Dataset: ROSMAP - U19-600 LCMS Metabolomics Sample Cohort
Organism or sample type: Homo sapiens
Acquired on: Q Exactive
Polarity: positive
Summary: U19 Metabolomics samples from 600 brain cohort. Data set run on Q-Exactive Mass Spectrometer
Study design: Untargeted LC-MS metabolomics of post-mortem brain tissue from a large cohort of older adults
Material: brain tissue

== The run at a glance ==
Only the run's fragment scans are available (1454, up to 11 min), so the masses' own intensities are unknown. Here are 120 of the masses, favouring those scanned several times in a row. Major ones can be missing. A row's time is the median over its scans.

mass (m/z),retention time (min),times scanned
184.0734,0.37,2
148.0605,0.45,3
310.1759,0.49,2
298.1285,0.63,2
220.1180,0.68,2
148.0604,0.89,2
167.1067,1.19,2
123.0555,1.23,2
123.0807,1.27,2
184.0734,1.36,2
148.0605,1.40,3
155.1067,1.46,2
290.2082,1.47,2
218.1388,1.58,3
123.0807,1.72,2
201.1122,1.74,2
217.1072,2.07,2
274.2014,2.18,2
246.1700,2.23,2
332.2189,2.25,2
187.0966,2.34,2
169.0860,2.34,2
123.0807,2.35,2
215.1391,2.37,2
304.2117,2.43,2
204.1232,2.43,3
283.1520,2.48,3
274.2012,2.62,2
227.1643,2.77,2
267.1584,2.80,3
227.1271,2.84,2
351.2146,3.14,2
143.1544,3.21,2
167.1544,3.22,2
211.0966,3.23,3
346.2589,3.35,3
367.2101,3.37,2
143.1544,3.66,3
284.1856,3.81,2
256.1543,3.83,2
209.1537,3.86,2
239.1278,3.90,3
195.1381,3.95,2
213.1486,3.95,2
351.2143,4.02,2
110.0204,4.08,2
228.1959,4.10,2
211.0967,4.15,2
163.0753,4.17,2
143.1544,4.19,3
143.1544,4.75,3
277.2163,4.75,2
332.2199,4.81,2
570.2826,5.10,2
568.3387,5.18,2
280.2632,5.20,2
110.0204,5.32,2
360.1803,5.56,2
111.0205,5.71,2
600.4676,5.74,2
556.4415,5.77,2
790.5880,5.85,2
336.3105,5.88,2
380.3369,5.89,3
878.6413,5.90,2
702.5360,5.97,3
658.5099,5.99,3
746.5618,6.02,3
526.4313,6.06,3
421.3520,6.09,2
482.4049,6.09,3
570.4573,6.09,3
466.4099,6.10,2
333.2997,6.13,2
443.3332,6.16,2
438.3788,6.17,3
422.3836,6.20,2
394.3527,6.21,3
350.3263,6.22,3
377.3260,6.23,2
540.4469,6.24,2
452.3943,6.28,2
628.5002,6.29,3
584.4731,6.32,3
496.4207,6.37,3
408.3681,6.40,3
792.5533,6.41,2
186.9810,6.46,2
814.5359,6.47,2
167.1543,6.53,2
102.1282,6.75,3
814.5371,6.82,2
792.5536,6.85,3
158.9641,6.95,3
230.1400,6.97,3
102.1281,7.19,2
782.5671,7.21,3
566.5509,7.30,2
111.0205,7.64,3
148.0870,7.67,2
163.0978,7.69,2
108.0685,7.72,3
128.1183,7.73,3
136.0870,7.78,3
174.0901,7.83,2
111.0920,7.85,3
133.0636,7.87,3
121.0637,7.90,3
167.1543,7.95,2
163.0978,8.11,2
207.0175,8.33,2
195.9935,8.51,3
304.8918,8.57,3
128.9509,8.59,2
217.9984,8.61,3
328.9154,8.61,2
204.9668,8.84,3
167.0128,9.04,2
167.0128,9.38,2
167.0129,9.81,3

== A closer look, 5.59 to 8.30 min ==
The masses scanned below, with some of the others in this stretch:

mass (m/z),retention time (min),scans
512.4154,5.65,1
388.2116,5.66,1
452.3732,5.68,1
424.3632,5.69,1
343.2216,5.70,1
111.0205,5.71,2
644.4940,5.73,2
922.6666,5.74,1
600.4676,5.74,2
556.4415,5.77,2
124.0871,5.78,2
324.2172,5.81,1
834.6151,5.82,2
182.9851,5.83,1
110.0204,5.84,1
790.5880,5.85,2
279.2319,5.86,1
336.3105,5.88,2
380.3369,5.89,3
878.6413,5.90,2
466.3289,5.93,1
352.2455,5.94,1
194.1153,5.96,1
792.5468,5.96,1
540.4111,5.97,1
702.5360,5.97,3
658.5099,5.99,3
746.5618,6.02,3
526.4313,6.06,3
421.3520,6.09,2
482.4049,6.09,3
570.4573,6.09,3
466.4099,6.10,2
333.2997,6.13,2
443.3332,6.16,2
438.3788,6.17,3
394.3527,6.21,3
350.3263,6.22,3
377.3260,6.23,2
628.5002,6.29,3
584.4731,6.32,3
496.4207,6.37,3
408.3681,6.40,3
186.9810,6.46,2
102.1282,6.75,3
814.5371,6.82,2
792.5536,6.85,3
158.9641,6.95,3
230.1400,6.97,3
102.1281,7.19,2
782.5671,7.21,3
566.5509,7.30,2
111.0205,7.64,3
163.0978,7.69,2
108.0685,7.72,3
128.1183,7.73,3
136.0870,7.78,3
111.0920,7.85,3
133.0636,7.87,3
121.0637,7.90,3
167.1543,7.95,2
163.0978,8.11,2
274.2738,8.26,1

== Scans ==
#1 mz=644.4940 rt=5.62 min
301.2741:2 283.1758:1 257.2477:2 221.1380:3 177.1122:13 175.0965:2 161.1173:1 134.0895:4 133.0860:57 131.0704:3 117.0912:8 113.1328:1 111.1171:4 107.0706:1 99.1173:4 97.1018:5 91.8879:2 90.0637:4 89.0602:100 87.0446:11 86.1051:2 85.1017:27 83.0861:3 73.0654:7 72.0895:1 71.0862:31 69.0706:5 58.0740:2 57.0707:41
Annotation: [M+NH4]+ of C32H66O11; a weak lead is CCCCCCCCCCCCOCCOCCOCCOCCOCCOCCOCCOCCOCCOCCO or something close to it. Confidence 0.54.
Peaks:
m/z 57.0707 C4H9+
m/z 69.0706 C5H9+
m/z 71.0862 C5H11+
m/z 73.0654 C4H9O+
m/z 85.1017 C6H13+
m/z 87.0446 C4H7O2+
m/z 89.0602 C4H9O2+
m/z 97.1018 C7H13+
m/z 99.1173 C7H15+
m/z 111.1171 C8H15+
m/z 117.0912 C6H13O2+
m/z 133.0860 C6H13O3+
m/z 177.1122 C8H17O4+

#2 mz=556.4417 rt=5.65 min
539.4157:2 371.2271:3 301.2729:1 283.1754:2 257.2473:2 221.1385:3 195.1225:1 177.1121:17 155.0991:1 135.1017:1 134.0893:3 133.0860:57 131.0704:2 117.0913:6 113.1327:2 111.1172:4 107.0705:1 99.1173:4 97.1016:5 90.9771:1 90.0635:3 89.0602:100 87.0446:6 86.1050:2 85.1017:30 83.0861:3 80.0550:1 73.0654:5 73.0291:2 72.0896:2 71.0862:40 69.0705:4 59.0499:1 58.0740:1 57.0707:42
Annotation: Likely Octaethylene glycol monododecyl ether, CCCCCCCCCCCCOCCOCCOCCOCCOCCOCCOCCOCCO or a close isomer (C28H58O9, [M+NH4]+). Confidence 0.74.
Peaks:
m/z 57.0707 C4H9+
m/z 69.0705 C5H9+
m/z 71.0862 C5H11+
m/z 73.0654 C4H9O+
m/z 85.1017 C6H13+
m/z 87.0446 C4H7O2+
m/z 89.0602 C4H9O2+
m/z 97.1016 C7H13+
m/z 99.1173 C7H15+
m/z 111.1172 C8H15+
m/z 117.0913 C6H13O2+
m/z 133.0860 C6H13O3+
m/z 177.1121 C8H17O4+

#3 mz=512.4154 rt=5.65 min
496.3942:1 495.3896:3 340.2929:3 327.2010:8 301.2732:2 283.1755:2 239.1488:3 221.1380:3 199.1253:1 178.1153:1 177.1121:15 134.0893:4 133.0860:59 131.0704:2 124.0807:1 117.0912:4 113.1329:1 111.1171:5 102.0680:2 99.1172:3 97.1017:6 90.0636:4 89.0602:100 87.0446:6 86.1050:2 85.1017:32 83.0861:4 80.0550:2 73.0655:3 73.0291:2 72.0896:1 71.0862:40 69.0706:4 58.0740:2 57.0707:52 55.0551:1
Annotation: [M+NH4]+ of C26H54O8; a weak lead is Dodecylheptaglycol, CCCCCCCCCCCCOCCOCCOCCOCCOCCOCCOCCO or something close to it. Confidence 0.54.
Peaks:
m/z 57.0707 C4H9+
m/z 69.0706 C5H9+
m/z 71.0862 C5H11+
m/z 85.1017 C6H13+
m/z 87.0446 C4H7O2+
m/z 89.0602 C4H9O2+
m/z 97.1017 C7H13+
m/z 111.1171 C8H15+
m/z 133.0860 C6H13O3+
m/z 177.1121 C8H17O4+

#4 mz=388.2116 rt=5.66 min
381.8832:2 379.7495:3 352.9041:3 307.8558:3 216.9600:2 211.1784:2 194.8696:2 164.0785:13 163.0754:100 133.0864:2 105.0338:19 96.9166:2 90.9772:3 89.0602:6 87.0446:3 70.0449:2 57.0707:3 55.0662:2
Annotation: Best ion formula, uncertain: C22H30NO5+. Confidence 0.90.
Peaks:
m/z 105.0338 C7H5O+
m/z 163.0754 C10H11O2+

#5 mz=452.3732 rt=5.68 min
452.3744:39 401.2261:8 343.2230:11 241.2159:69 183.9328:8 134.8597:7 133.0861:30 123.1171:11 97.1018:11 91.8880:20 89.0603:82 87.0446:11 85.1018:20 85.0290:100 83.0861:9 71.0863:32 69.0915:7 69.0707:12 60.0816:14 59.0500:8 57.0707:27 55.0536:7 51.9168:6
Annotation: Fragments with one fitting formula: 133.0861 C6H13O3+, 123.1171 C9H15+, 97.1018 C7H13+, 89.0603 C4H9O2+, 87.0446 C4H7O2+, 85.1018 C6H13+, 85.0290 C4H5O2+, 83.0861 C6H11+. Formula: undetermined. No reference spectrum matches.

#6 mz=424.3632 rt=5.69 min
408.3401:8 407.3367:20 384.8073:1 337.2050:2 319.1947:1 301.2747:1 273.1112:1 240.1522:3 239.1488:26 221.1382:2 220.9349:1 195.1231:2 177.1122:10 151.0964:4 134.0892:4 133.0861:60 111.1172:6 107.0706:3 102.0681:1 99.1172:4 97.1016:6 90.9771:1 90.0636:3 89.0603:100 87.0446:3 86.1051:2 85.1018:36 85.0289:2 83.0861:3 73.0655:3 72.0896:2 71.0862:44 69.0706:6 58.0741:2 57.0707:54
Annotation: [M+NH4]+ of C22H46O6; a weak lead is Laureth-5, CCCCCCCCCCCCOCCOCCOCCOCCOCCO or something close to it. Confidence 0.69.
Peaks:
m/z 57.0707 C4H9+
m/z 69.0706 C5H9+
m/z 71.0862 C5H11+
m/z 85.1018 C6H13+
m/z 97.1016 C7H13+
m/z 99.1172 C7H15+
m/z 111.1172 C8H15+
m/z 239.1488 C10H23O6+
m/z 407.3367 C22H47O6+

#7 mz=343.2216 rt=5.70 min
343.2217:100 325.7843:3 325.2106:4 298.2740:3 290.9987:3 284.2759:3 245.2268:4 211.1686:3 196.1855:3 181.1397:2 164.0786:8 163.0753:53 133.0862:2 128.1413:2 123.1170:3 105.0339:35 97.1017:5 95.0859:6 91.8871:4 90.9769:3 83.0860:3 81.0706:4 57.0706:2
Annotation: Fragments with one fitting formula: 123.1170 C9H15+, 97.1017 C7H13+, 95.0859 C7H11+, 83.0860 C6H11+. Formula: undetermined. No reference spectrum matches.

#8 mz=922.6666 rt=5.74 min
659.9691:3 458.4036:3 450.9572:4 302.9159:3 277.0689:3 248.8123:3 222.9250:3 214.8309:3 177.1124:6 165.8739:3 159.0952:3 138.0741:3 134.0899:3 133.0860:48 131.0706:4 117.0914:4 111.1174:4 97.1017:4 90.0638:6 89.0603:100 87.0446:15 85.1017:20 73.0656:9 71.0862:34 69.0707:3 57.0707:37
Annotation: [M+NH4]+ of C45H92O17; a weak lead is CCCCCCCCCCCCCOCCOCCOCCOCCOCCOCCOCCOCCOCCOCCOCCOCCOCCOCCOCCOCCO or something close to it. Confidence 0.51.
Candidates for C45H92O17 [M+NH4]+, with the chance of each:
CCCCCCCCCCCCCOCCOCCOCCOCCOCCOCCOCCOCCOCCOCCOCCOCCOCCOCCOCCOCCO (33%)
CC(C)CCCCCCCCCCOCCOCCOCCOCCOCCOCCOCCOCCOCCOCCOCCOCCOCCOCCOCCOCCO (9%)
something else (58%)
Peaks:
m/z 57.0707 C4H9+
m/z 71.0862 C5H11+
m/z 73.0656 C4H9O+
m/z 85.1017 C6H13+
m/z 87.0446 C4H7O2+
m/z 89.0603 C4H9O2+
m/z 117.0914 C6H13O2+
m/z 133.0860 C6H13O3+
m/z 177.1124 C8H17O4+

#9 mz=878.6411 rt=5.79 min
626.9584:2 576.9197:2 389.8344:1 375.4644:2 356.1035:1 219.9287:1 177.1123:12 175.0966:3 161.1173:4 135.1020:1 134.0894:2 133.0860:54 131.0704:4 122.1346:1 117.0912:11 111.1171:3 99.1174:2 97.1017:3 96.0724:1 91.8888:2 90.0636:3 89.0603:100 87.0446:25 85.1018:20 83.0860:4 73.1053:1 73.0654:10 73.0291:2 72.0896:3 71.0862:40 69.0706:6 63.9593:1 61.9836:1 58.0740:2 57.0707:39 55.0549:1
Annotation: [M+NH4]+ of C43H88O16; a weak lead is CCCCCCCCCCCCCOCCOCCOCCOCCOCCOCCOCCOCCOCCOCCOCCOCCOCCOCCOCCO or something close to it. Confidence 0.51.
Candidates for C43H88O16 [M+NH4]+, with the chance of each:
CCCCCCCCCCCCCOCCOCCOCCOCCOCCOCCOCCOCCOCCOCCOCCOCCOCCOCCOCCO (28%)
CC(C)CCCCCCCCCCOCCOCCOCCOCCOCCOCCOCCOCCOCCOCCOCCOCCOCCOCCOCCO (7%)
something else (65%)
Peaks:
m/z 57.0707 C4H9+
m/z 69.0706 C5H9+
m/z 71.0862 C5H11+
m/z 73.0654 C4H9O+
m/z 85.1018 C6H13+
m/z 87.0446 C4H7O2+
m/z 89.0603 C4H9O2+
m/z 117.0912 C6H13O2+
m/z 133.0860 C6H13O3+
m/z 177.1123 C8H17O4+

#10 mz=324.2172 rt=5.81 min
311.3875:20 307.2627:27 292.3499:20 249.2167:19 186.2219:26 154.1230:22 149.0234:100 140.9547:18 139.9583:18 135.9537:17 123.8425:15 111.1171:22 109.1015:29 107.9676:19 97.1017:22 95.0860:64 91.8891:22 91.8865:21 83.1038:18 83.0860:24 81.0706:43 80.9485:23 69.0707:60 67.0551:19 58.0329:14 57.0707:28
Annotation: Best ion formula, uncertain: C18H30NO4+. Confidence 0.89.
Peaks:
m/z 57.0707 C4H9+
m/z 67.0551 C5H7+
m/z 69.0707 C5H9+
m/z 81.0706 C6H9+
m/z 83.0860 C6H11+
m/z 95.0860 C7H11+
m/z 97.1017 C7H13+
m/z 109.1015 C8H13+
m/z 111.1171 C8H15+
m/z 149.0234 C8H5O3+
m/z 154.1230 C9H16NO+

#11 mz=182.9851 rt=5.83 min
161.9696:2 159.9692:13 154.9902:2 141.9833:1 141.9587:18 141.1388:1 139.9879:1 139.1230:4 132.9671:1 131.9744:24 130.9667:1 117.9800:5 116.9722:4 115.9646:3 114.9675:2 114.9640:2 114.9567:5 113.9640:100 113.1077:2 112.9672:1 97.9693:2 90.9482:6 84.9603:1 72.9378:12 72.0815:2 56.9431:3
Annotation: Likely inorganic or metal-containing ion. Confidence 0.80.

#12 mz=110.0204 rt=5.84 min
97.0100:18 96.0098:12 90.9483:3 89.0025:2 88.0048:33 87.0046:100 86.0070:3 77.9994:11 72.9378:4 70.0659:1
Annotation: Likely inorganic or metal-containing ion. A better scan would help confirm this. Confidence 0.89.

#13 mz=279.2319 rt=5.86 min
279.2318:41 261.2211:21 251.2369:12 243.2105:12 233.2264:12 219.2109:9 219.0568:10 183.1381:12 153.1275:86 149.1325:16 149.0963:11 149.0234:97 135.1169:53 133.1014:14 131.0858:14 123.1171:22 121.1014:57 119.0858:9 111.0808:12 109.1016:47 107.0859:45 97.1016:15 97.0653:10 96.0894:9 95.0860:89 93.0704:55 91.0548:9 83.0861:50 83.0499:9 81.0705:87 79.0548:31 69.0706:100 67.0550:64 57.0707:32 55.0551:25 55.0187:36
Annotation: A weak lead: FA 18:2;O, C18H32O3, [M+H-H2O]+. Confidence 0.53.
Peaks:
m/z 55.0187 C3H3O+
m/z 55.0551 C4H7+
m/z 57.0707 C4H9+
m/z 67.0550 C5H7+
m/z 69.0706 C5H9+
m/z 79.0548 C6H7+
m/z 81.0705 C6H9+
m/z 83.0499 C5H7O+
m/z 83.0861 C6H11+
m/z 91.0548 C7H7+
m/z 93.0704 C7H9+
m/z 95.0860 C7H11+
m/z 97.0653 C6H9O+
m/z 97.1016 C7H13+
m/z 107.0859 C8H11+
m/z 109.1016 C8H13+
m/z 111.0808 C7H11O+
m/z 119.0858 C9H11+
m/z 121.1014 C9H13+
m/z 123.1171 C9H15+
m/z 131.0858 C10H11+
m/z 133.1014 C10H13+
m/z 135.1169 C10H15+
m/z 149.0963 C10H13O+
m/z 149.1325 C11H17+
m/z 153.1275 C10H17O+
m/z 183.1381 C11H19O2+
m/z 219.2109 C16H27+
m/z 233.2264 C17H29+
m/z 243.2105 C18H27+
m/z 251.2369 C17H31O+
m/z 261.2211 C18H29O+
m/z 279.2318 C18H31O2+ precursor

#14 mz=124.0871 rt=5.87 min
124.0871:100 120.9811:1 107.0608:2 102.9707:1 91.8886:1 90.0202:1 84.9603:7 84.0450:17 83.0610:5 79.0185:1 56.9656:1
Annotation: Best ion formula, uncertain: C6H10N3+.

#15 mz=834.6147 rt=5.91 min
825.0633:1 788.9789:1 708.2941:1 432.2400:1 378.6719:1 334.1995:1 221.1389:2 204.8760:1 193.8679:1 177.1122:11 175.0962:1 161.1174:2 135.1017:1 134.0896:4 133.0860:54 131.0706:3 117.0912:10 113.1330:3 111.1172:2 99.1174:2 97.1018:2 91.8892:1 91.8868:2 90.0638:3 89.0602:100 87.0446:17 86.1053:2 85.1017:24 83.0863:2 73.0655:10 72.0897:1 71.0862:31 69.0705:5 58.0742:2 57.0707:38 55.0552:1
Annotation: Likely formula C41H84O15 ([M+NH4]+, ion C41H88NO15+). Confidence 0.83.
Candidates for C41H84O15 [M+NH4]+, with the chance of each:
CCCCCCCCCCCCCOCCOCCOCCOCCOCCOCCOCCOCCOCCOCCOCCOCCOCCOCCO (28%)
CC(C)CCCCCCCCCCOCCOCCOCCOCCOCCOCCOCCOCCOCCOCCOCCOCCOCCOCCO (6%)
something else (66%)
Peaks:
m/z 57.0707 C4H9+
m/z 69.0705 C5H9+
m/z 71.0862 C5H11+
m/z 73.0655 C4H9O+
m/z 85.1017 C6H13+
m/z 87.0446 C4H7O2+
m/z 89.0602 C4H9O2+
m/z 117.0912 C6H13O2+
m/z 133.0860 C6H13O3+
m/z 177.1122 C8H17O4+

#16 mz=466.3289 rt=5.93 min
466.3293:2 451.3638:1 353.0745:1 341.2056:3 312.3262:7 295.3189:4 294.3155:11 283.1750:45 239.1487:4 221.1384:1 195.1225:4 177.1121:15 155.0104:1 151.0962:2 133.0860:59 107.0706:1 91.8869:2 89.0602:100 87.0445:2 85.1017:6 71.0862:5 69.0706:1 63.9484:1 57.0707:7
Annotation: A weak lead: LPE O-18:1, C23H48NO6P, [M+H]+. Confidence 0.62.
Peaks:
m/z 57.0707 C4H9+
m/z 71.0862 C5H11+
m/z 85.1017 C6H13+
m/z 294.3155 C20H40N+
m/z 312.3262 C20H42NO+
m/z 466.3293 C23H49NO6P+ precursor

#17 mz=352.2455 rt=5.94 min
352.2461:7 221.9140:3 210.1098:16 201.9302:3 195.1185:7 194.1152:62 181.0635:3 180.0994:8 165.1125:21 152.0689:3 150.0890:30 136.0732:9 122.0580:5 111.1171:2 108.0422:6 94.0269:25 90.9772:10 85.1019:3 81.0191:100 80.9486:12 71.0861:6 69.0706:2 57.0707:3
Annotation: Likely formula C18H35NO4 ([M+Na]+, ion C18H35NNaO4+). Confidence 0.76.
Candidates for C18H35NO4 [M+Na]+, with the chance of each:
CCCCCCCCC1OOC(CCCCCCCC(N)=O)O1 (in silico) (19%)
something else (81%)
Peaks:
m/z 71.0861 C5H11+
m/z 94.0269 C3H5NNaO+
m/z 108.0422 C4H7NNaO+
m/z 122.0580 C5H9NNaO+
m/z 136.0732 C6H11NNaO+
m/z 150.0890 C7H13NNaO+
m/z 165.1125 C7H17O4+
m/z 180.0994 C8H15NNaO2+
m/z 194.1152 C9H17NNaO2+
m/z 210.1098 C9H17NNaO3+
m/z 352.2461 C18H35NNaO4+ precursor

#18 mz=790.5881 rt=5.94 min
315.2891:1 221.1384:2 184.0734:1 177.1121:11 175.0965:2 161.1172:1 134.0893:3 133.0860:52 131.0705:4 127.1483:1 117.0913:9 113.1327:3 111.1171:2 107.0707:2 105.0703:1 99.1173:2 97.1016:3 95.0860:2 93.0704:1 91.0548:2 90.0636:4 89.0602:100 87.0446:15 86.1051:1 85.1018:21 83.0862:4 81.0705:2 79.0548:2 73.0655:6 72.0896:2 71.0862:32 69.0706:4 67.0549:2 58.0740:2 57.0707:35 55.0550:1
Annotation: Likely formula C39H80O14 ([M+NH4]+, ion C39H84NO14+). Confidence 0.90.
Candidates for C39H80O14 [M+NH4]+, with the chance of each:
CCCCCCCCCCCCCOCCOCCOCCOCCOCCOCCOCCOCCOCCOCCOCCOCCOCCO (26%)
CC(C)CCCCCCCCCCOCCOCCOCCOCCOCCOCCOCCOCCOCCOCCOCCOCCOCCO (5%)
something else (69%)
Peaks:
m/z 57.0707 C4H9+
m/z 69.0706 C5H9+
m/z 71.0862 C5H11+
m/z 73.0655 C4H9O+
m/z 85.1018 C6H13+
m/z 87.0446 C4H7O2+
m/z 89.0602 C4H9O2+
m/z 117.0913 C6H13O2+
m/z 133.0860 C6H13O3+
m/z 177.1121 C8H17O4+

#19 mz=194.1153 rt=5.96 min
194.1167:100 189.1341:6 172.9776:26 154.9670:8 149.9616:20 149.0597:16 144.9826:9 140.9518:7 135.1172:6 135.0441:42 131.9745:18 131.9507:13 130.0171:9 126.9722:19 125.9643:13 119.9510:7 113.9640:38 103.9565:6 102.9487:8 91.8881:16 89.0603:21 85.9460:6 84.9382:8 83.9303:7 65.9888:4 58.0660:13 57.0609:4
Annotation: Likely inorganic or metal-containing ion. A better scan would help confirm this. Confidence 0.76.

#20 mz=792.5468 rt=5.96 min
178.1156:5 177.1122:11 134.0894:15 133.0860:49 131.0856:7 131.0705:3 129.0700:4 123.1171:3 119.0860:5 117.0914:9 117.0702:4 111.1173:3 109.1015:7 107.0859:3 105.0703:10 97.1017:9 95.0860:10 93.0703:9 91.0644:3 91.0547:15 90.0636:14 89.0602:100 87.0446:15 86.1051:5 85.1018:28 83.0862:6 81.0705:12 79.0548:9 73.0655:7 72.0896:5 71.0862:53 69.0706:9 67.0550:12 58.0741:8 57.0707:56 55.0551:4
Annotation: Fragments with one fitting formula: 133.0860 C6H13O3+, 131.0856 C10H11+, 117.0914 C6H13O2+, 109.1015 C8H13+, 105.0703 C8H9+, 97.1017 C7H13+, 95.0860 C7H11+, 93.0703 C7H9+, 91.0547 C7H7+, 89.0602 C4H9O2+, 87.0446 C4H7O2+, 85.1018 C6H13+, 83.0862 C6H11+, 81.0705 C6H9+, 79.0548 C6H7+. Formula: undetermined. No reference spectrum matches.

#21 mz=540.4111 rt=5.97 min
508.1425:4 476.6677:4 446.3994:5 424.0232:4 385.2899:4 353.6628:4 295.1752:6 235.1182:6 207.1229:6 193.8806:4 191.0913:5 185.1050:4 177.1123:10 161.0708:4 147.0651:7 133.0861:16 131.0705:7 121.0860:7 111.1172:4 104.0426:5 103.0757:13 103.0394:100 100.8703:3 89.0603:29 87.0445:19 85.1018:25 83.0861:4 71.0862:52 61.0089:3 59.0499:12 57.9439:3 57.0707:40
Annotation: [M+NH4]+ of C27H54O9; a weak lead is CCCCCCCCCCCCCOCCOCCOCCOCCOCCOCCOCC(=O)O or something close to it. Confidence 0.65. Likely class: Carboxylic acids and derivatives.
Peaks:
m/z 57.0707 C4H9+
m/z 59.0499 C3H7O+
m/z 71.0862 C5H11+
m/z 83.0861 C6H11+
m/z 85.1018 C6H13+
m/z 87.0445 C4H7O2+
m/z 89.0603 C4H9O2+
m/z 103.0394 C4H7O3+
m/z 103.0757 C5H11O2+
m/z 111.1172 C8H15+
m/z 121.0860 C5H13O3+
m/z 131.0705 C6H11O3+
m/z 133.0861 C6H13O3+
m/z 147.0651 C6H11O4+
m/z 177.1123 C8H17O4+
m/z 191.0913 C8H15O5+
m/z 207.1229 C9H19O5+
m/z 235.1182 C10H19O6+
m/z 295.1752 C13H27O7+

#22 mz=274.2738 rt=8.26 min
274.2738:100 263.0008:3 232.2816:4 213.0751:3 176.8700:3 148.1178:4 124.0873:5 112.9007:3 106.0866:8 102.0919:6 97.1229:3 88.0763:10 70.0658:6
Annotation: The ion is C16H36NO2+. Confidence 0.97.
Peaks:
m/z 70.0658 C4H8N+
m/z 88.0763 C4H10NO+
m/z 102.0919 C5H12NO+
m/z 106.0866 C4H12NO2+
m/z 274.2738 C16H36NO2+ precursor

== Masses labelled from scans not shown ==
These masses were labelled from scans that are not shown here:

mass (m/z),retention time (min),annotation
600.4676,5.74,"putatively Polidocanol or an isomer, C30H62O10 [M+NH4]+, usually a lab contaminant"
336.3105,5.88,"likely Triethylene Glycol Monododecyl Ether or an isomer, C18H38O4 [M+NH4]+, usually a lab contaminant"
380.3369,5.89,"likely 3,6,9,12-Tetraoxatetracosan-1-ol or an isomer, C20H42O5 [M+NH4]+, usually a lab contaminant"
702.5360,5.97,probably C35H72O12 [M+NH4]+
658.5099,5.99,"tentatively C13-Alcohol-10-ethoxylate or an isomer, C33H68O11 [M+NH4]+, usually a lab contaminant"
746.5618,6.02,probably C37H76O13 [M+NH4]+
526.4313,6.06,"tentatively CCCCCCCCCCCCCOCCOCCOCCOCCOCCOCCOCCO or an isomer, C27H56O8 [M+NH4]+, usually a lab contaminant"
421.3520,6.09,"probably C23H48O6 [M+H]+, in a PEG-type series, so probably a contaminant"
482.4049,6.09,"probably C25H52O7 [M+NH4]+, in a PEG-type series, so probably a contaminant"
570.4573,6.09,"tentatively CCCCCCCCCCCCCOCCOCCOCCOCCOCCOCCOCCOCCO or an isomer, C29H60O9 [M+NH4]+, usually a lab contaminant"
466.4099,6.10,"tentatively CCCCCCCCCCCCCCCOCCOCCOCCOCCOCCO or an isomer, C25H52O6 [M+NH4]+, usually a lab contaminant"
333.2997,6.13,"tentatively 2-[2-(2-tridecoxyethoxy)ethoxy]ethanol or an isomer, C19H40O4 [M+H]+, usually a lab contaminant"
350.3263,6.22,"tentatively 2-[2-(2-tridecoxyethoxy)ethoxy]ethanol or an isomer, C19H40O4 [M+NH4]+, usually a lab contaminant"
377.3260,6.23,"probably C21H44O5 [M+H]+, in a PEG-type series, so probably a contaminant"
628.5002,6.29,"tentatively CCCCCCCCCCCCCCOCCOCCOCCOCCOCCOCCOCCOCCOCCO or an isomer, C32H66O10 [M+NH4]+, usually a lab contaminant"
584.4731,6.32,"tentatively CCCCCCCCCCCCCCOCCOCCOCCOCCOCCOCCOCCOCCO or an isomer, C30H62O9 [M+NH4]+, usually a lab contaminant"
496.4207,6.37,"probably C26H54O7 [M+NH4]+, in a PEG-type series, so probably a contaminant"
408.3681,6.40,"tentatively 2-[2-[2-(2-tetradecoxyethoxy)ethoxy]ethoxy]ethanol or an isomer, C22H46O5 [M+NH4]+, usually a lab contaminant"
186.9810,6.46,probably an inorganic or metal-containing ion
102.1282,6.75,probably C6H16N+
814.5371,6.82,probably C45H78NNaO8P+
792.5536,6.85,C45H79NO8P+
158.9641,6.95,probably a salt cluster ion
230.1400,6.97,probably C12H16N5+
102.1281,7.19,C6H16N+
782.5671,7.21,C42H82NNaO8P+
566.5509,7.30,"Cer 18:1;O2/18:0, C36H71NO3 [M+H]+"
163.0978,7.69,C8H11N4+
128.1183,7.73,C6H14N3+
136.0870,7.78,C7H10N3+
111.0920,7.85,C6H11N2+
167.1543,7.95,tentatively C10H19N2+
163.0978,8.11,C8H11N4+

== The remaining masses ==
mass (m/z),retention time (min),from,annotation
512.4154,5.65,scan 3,"tentatively Dodecylheptaglycol or an isomer, C26H54O8 [M+NH4]+, usually a lab contaminant"
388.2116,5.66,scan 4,tentatively C22H30NO5+
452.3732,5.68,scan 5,unknown
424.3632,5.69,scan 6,"tentatively Laureth-5 or an isomer, C22H46O6 [M+NH4]+, usually a lab contaminant"
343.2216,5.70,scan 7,unknown
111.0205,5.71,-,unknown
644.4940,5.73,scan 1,"tentatively CCCCCCCCCCCCOCCOCCOCCOCCOCCOCCOCCOCCOCCOCCO or an isomer, C32H66O11 [M+NH4]+, usually a lab contaminant"
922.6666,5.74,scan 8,"tentatively CCCCCCCCCCCCCOCCOCCOCCOCCOCCOCCOCCOCCOCCOCCOCCOCCOCCOCCOCCOCCO or an isomer, C45H92O17 [M+NH4]+, usually a lab contaminant"
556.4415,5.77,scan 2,"likely Octaethylene glycol monododecyl ether or an isomer, C28H58O9 [M+NH4]+, usually a lab contaminant"
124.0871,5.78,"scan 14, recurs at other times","tentatively C6H10N3+ (perhaps background, or a peak's tail)"
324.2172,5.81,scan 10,tentatively C18H30NO4+
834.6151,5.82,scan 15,probably C41H84O15 [M+NH4]+
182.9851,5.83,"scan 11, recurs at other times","probably an inorganic or metal-containing ion (perhaps background, or a peak's tail)"
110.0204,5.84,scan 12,probably an inorganic or metal-containing ion
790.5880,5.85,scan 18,probably C39H80O14 [M+NH4]+
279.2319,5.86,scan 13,"tentatively FA 18:2;O, C18H32O3 [M+H-H2O]+"
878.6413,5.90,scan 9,"tentatively CCCCCCCCCCCCCOCCOCCOCCOCCOCCOCCOCCOCCOCCOCCOCCOCCOCCOCCOCCO or an isomer, C43H88O16 [M+NH4]+, usually a lab contaminant"
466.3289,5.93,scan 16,"tentatively LPE O-18:1, C23H48NO6P [M+H]+"
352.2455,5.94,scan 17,probably C18H35NO4 [M+Na]+
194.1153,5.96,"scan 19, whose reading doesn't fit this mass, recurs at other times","unknown (perhaps background, or a peak's tail)"
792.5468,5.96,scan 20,unknown
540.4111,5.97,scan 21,"tentatively CCCCCCCCCCCCCOCCOCCOCCOCCOCCOCCOCC(=O)O or an isomer, C27H54O9 [M+NH4]+, usually a lab contaminant"
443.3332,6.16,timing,"probably [M+Na]+ of the molecule that gives 421.3520 (C23H48O6), in a PEG-type series, so probably a contaminant"
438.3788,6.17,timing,"probably [M+NH4]+ of the molecule that gives 421.3520 (C23H48O6), in a PEG-type series, so probably a contaminant"
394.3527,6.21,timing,"probably [M+NH4]+ of the molecule that gives 377.3260 (C21H44O5), in a PEG-type series, so probably a contaminant"
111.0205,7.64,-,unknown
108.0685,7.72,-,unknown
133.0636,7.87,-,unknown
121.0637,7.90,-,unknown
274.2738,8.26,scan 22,C16H36NO2+

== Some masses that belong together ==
- At 6.09 min, 3 masses probably come from one molecule, C23H48O6, in a PEG-type series, so probably a contaminant: 421.3520 [M+H]+, 443.3332 [M+Na]+ and 438.3788 [M+NH4]+.
- At 6.23 min, 2 masses probably come from one molecule, C21H44O5, in a PEG-type series, so probably a contaminant: 377.3260 [M+H]+ and 394.3527 [M+NH4]+.